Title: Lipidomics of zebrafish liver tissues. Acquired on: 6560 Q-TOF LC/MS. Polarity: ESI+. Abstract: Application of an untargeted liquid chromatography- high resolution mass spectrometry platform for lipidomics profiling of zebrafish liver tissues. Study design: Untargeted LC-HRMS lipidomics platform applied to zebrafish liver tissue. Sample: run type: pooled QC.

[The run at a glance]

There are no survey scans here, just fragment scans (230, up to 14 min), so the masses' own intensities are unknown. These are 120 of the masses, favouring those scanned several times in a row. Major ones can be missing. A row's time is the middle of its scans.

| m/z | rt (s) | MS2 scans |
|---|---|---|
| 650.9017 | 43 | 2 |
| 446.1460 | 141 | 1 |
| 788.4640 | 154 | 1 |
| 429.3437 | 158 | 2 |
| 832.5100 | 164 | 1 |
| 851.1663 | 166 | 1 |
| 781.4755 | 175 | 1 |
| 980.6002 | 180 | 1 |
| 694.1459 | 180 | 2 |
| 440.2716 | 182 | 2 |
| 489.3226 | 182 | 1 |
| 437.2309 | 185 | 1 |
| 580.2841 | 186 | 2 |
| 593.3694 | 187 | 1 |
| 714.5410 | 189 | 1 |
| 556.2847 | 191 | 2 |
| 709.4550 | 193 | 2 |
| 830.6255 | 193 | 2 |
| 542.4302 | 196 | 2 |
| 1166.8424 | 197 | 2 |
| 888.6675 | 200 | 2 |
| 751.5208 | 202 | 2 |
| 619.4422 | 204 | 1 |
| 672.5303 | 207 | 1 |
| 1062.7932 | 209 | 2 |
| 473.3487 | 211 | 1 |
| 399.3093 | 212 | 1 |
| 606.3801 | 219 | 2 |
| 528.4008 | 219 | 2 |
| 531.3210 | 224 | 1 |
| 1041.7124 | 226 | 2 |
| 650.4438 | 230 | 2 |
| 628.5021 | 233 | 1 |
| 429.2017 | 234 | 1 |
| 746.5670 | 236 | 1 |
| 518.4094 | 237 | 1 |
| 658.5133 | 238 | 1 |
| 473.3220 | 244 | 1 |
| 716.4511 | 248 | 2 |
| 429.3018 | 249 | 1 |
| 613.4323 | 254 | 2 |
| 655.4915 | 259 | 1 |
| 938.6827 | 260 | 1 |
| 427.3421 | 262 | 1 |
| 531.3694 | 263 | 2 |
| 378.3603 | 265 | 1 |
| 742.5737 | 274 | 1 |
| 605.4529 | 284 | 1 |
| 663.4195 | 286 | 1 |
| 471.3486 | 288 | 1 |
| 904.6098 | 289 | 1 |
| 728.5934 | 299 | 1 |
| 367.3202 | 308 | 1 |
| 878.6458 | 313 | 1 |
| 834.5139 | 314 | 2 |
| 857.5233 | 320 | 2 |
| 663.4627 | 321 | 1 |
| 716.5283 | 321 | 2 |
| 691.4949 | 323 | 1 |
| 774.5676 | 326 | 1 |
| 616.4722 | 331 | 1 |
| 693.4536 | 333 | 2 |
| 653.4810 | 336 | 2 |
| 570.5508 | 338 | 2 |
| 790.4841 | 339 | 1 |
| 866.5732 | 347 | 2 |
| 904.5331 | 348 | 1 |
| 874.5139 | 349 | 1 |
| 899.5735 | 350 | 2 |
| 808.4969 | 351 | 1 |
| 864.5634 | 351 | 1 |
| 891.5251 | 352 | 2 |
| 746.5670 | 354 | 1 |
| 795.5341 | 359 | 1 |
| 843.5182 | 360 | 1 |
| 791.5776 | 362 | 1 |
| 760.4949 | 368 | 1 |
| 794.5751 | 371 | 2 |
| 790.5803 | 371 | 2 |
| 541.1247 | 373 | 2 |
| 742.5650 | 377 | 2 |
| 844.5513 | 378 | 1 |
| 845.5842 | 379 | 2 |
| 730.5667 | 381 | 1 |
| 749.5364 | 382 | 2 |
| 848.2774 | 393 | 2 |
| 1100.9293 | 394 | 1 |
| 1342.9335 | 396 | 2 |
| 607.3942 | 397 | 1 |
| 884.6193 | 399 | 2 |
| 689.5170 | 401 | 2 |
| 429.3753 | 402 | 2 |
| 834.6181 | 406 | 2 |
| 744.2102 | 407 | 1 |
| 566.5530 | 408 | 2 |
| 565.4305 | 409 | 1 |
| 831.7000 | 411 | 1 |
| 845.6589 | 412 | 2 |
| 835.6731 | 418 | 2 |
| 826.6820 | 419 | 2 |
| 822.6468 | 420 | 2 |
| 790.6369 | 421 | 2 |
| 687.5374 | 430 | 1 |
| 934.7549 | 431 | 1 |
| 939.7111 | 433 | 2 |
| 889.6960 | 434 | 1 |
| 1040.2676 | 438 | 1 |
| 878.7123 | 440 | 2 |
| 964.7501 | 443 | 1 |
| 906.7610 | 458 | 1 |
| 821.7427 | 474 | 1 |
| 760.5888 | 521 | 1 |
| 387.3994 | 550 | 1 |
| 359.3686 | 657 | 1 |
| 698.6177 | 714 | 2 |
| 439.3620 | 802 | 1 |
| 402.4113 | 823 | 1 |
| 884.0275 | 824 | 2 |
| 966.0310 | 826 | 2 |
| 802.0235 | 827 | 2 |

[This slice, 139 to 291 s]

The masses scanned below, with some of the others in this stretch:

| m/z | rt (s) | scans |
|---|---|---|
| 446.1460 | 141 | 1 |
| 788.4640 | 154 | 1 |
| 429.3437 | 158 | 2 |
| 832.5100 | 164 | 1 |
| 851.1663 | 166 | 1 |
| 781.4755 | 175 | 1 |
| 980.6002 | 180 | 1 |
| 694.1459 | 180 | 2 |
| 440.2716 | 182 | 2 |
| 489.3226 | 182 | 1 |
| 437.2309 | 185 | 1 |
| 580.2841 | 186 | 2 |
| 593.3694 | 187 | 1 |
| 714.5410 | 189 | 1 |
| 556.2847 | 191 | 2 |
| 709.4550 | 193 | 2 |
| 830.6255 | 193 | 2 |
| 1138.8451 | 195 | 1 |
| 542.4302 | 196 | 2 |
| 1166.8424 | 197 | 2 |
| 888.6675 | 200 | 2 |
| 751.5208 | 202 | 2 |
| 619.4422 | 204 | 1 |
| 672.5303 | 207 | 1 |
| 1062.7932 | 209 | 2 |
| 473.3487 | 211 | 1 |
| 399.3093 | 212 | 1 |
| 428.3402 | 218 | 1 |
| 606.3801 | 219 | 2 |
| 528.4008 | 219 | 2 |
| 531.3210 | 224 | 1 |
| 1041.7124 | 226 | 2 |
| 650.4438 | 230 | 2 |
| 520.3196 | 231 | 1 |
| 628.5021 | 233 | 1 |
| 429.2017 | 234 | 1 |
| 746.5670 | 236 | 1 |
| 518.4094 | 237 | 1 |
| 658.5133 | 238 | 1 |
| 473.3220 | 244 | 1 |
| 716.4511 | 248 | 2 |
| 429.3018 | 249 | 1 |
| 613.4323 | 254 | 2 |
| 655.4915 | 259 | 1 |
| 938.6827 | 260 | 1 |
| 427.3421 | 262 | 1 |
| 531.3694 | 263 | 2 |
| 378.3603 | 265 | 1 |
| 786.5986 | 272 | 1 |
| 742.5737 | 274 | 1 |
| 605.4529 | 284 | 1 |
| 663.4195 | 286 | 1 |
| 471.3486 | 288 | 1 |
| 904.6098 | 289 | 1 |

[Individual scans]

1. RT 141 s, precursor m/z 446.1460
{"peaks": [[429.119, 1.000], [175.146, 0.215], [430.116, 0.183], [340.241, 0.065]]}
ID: Likely formula C22H20O9 ([M+NH4]+, ion C22H24NO9+). A better scan would help confirm this.
Structure candidates for C22H20O9 [M+NH4]+, most likely first: O=C1OCCOCCOC(=O)c2ccc(cc2)C(=O)OCCOC(=O)c2ccc1cc2 (0.32) | O=C1OCCOCCOC(=O)c2cccc(c2)C(=O)OCCOC(=O)c2cccc1c2 (0.18) | something else (0.50)

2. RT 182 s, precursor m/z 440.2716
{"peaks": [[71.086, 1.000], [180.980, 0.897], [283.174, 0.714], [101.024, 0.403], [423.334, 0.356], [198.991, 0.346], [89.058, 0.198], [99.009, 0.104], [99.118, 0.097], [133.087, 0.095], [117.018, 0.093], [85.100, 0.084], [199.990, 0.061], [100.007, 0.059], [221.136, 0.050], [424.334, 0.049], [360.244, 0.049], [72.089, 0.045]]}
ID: Tentatively Docusate, CCCCC(CC)COC(=O)CC(C(=O)OCC(CC)CCCC)S(=O)(=O)O (C20H38O7S, [M+NH4]+). Likely class: Fatty Acyls. A better scan would help confirm this.
Structure candidates for C20H38O7S [M+NH4]+, most likely first: Docusate, CCCCC(CC)COC(=O)CC(C(=O)OCC(CC)CCCC)S(=O)(=O)O (0.51) | 1,4-dioctoxy-1,4-dioxobutane-2-sulfonic acid, CCCCCCCCOC(=O)CC(C(=O)OCCCCCCCC)S(=O)(=O)O (0.09) | 1,4-di(octan-3-yloxy)-1,4-dioxobutane-2-sulfonic acid, CCCCCC(CC)OC(=O)CC(C(=O)OC(CC)CCCCC)S(=O)(=O)O (0.08) | 1,4-di(octan-2-yloxy)-1,4-dioxobutane-2-sulfonic acid, CCCCCCC(C)OC(=O)CC(C(=O)OC(C)CCCCCC)S(=O)(=O)O (0.04) | 4-hexadecoxy-4-oxo-2-sulfobutanoic acid, CCCCCCCCCCCCCCCCOC(=O)CC(C(=O)O)S(=O)(=O)O (0.03) | something else (0.25)

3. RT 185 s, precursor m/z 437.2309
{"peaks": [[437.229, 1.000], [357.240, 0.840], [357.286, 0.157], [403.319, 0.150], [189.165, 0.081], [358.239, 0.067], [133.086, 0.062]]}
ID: Ranked ion formulas (unconfirmed): C22H33N2O7+, score 0.08.

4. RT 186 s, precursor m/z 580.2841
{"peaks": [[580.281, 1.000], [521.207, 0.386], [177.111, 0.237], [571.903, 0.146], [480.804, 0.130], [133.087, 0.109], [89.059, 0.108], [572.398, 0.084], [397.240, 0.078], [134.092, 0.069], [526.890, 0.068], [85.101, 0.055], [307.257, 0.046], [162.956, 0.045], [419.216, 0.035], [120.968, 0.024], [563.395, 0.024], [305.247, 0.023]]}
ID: Neutral losses: C3H9N to 521.207. Small ions: 133.087 C6H13O3+, 89.059 C4H9O2+, 85.101 C6H13+. Possible markers: 133.087 (polyethylene glycol unit), 89.059 (polyethylene glycol unit).

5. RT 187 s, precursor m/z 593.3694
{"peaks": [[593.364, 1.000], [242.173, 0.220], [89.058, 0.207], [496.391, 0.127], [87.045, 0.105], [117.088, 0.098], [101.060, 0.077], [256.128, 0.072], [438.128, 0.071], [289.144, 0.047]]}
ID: Small ions: 101.060 C5H9O2+, 87.045 C4H7O2+.

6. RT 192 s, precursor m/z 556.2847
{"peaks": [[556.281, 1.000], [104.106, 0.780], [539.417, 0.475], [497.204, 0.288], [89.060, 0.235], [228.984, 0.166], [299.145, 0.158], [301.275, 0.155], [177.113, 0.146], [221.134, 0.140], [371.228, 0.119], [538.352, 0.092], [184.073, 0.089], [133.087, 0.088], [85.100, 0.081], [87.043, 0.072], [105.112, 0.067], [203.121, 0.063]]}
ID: Neutral losses: C3H9N to 497.204. Small ions: 104.106 C5H14NO+, 89.060 C4H9O2+, 87.043 C4H7O2+. Possible markers: 104.106 (choline), 89.060 (polyethylene glycol unit).

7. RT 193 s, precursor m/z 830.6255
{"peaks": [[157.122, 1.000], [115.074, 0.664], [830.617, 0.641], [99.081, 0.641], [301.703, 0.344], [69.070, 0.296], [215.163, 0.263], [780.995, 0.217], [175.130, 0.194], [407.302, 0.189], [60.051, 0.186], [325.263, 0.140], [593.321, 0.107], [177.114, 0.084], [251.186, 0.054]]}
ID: Small ions: 99.081 C6H11O+, 69.070 C5H9+.

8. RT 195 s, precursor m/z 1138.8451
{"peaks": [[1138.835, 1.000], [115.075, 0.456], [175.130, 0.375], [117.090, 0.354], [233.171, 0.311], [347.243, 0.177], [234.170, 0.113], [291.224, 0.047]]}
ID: Fragment formulas: 117.090 C6H13O2+, 115.075 C6H11O2+. Ion formula C57H120NO20+; adduct and structure open.

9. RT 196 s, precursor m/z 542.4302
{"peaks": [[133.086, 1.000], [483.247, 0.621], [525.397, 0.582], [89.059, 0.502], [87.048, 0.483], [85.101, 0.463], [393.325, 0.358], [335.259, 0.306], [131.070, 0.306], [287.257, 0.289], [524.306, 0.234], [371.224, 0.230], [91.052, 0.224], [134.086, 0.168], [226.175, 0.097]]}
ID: Neutral losses: NH3 to 525.397. Fragments: 525.397 C27H57O9+, 133.086 C6H13O3+. Ion formula probably C27H60NO9+.

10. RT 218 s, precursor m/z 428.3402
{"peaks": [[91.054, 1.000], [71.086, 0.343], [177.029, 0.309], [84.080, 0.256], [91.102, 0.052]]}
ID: Assigned product ions: 91.054 C7H7+, 71.086 C5H11+. Ion formula probably C24H46NO5+.

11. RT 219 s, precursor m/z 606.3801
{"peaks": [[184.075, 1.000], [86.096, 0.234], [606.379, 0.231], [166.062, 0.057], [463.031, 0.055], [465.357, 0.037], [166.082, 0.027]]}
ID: Ion formula probably C30H57NO9P+. A better scan would help confirm this.

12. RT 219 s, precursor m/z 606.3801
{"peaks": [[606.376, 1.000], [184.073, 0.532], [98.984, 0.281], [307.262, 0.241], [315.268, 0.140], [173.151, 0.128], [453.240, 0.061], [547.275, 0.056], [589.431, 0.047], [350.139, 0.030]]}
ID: Fragment formulas: 184.073 C5H15NO4P+, 98.984 H4O4P+. Ion formula probably C30H57NO9P+.

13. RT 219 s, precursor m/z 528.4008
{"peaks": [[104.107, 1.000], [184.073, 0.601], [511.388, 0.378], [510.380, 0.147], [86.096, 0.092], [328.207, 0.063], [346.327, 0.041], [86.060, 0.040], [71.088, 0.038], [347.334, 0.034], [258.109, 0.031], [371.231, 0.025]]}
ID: Small ions: 104.107 C5H14NO+, 86.096 C5H12N+. Possible markers: 104.107 (choline).

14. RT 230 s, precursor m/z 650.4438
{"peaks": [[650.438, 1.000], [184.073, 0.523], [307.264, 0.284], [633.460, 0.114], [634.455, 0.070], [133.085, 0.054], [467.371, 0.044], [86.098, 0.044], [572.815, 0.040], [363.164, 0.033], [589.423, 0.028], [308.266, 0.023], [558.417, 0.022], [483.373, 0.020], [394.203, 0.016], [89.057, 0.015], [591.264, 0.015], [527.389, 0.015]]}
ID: Ion formula probably C33H65NO9P+. Likely class: Glycerophospholipids. A better scan would help confirm this.

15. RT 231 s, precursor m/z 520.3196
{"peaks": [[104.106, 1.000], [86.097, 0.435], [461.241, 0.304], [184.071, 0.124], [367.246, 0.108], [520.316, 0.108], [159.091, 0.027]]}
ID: Neutral losses: C3H9N to 461.241. Small ions: 104.106 C5H14NO+, 86.097 C5H12N+. Possible markers: 104.106 (choline).

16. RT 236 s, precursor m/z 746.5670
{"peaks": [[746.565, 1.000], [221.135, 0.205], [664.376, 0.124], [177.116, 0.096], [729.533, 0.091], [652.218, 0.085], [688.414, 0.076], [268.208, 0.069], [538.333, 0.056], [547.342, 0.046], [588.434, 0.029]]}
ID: Neutral losses: NH3 to 729.533. Likely formula C37H76O13 ([M+NH4]+, ion C37H80NO13+).

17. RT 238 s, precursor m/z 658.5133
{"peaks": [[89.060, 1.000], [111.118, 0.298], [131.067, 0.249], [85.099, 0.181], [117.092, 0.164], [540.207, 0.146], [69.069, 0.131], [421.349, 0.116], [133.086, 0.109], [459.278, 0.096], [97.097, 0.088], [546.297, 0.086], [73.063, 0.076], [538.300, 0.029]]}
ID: Assigned ions: 459.278 C20H43O11+, 133.086 C6H13O3+, 117.092 C6H13O2+, 111.118 C8H15+, 89.060 C4H9O2+, 69.069 C5H9+. Likely formula C33H68O11 ([M+NH4]+, ion C33H72NO11+).
Structure candidates for C33H68O11 [M+NH4]+, most likely first: C13-Alcohol-10-ethoxylate, CCCCCCCCCCCCCOCCOCCOCCOCCOCCOCCOCCOCCOCCOCCO (0.46) | CCCCCCCOCCOCCOCCOCCOCCOCCOCCOCCOCCOCCOCCCCCC (0.04) | CC(C)CCCCCCCCCCOCCOCCOCCOCCOCCOCCOCCOCCOCCOCCO (0.04) | CCCCCCCCCCCCOCCOCCCOCCOCCOCCOCCOCCOCCOCCOCCO (0.04) | CCCCCCCCOCCOCCOCCOCCOCCOCCOCCOCCOCCOCCOCCCCC (0.04) | something else (0.38)

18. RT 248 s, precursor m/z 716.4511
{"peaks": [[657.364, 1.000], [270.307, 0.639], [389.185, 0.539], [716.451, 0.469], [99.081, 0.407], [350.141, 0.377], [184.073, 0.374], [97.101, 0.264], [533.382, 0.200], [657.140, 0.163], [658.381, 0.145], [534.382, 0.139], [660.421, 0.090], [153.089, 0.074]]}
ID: Ion formula probably C35H68NNaO10P+. This ion alone may not settle the call.

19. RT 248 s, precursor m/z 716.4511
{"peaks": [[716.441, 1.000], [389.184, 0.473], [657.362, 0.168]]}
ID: Probably PS 29:0, C35H68NO10P, as [M+Na]+. This ion alone may not settle the call.

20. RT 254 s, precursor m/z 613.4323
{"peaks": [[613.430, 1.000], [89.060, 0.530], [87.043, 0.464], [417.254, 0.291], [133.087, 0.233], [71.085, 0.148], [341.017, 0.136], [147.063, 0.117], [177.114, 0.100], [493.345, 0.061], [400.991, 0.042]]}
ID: Small ions: 133.087 C6H13O3+, 89.060 C4H9O2+, 71.085 C5H11+. Possible markers: 133.087 (polyethylene glycol unit), 89.060 (polyethylene glycol unit).

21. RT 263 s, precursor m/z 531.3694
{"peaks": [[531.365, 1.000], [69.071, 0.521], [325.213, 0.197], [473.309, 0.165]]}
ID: Fragment formulas: 325.213 C20H30NaO2+, 69.071 C5H9+. Ion formula probably C30H52NaO6+.

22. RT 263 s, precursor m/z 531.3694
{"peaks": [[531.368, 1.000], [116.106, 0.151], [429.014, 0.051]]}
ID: Ion formula probably C30H52NaO6+. A better scan would help confirm this.

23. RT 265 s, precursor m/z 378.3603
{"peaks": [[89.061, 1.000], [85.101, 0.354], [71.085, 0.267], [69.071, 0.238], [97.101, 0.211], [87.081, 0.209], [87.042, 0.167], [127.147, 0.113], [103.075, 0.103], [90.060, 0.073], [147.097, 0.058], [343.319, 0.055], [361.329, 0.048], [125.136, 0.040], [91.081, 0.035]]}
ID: Small ions: 97.101 C7H13+, 87.081 C5H11O+, 85.101 C6H13+, 71.085 C5H11+.

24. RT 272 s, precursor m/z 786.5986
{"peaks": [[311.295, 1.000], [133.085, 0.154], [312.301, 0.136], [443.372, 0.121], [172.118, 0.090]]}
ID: Fragment formulas: 311.295 C20H39O2+, 133.085 C6H13O3+. Tentatively CCCCCCCCCCCCCCCCCC(=O)OCCOCCOCCOCCOCCOCCOCCOCCOCCOCCOCCO or a related isomer (C40H80O13, [M+NH4]+).

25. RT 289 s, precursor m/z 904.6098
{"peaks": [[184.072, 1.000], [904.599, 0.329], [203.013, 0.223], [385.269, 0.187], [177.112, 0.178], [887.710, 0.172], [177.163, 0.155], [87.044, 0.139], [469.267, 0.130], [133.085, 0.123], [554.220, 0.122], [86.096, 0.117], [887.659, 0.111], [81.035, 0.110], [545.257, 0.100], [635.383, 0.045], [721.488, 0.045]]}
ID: Small ions: 87.044 C4H7O2+, 86.096 C5H12N+.

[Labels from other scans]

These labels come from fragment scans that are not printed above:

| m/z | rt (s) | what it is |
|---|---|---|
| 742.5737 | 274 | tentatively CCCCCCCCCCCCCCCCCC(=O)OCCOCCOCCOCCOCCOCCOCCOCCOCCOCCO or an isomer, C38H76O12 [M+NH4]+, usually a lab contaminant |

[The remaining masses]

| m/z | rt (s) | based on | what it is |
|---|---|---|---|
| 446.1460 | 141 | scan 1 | probably C22H20O9 [M+NH4]+ |
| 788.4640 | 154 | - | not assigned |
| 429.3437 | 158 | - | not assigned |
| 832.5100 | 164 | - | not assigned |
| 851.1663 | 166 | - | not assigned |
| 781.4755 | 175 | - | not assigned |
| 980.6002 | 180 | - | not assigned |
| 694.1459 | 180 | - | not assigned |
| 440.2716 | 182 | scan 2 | tentatively Docusate, C20H38O7S [M+NH4]+, usually a lab contaminant |
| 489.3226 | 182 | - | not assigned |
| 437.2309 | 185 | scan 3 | not assigned |
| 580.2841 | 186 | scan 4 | not assigned |
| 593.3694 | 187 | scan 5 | not assigned |
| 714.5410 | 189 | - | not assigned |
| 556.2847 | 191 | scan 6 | not assigned |
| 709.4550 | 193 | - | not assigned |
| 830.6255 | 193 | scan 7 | not assigned |
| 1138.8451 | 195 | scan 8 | C57H120NO20+ |
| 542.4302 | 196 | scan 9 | tentatively C27H60NO9+ |
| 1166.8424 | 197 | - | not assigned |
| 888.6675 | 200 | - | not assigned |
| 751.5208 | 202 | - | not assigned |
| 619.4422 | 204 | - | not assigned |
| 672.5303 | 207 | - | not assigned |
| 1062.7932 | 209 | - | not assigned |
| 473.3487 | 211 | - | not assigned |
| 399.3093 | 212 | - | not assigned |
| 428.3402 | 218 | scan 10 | tentatively C24H46NO5+ |
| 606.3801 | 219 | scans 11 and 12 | tentatively C30H57NO9P+ |
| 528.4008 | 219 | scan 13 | not assigned |
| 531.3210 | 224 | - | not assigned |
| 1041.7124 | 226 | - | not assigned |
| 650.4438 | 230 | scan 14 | tentatively C33H65NO9P+ |
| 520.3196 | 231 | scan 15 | not assigned |
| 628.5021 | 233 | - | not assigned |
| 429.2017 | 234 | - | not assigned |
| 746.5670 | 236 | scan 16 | probably C37H76O13 [M+NH4]+ |
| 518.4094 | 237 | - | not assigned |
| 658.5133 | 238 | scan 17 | probably C33H68O11 [M+NH4]+ |
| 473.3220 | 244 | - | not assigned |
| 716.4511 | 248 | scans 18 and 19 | likely PS 29:0, C35H68NO10P [M+Na]+ |
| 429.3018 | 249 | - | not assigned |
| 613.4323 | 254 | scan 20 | not assigned |
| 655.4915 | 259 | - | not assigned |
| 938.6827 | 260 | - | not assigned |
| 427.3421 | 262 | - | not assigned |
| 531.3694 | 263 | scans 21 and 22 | tentatively C30H52NaO6+ |
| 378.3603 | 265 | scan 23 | not assigned |
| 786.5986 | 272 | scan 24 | tentatively CCCCCCCCCCCCCCCCCC(=O)OCCOCCOCCOCCOCCOCCOCCOCCOCCOCCOCCO or an isomer, C40H80O13 [M+NH4]+, usually a lab contaminant |
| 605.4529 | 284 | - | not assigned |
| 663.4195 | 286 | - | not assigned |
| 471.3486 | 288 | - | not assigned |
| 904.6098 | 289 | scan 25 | not assigned |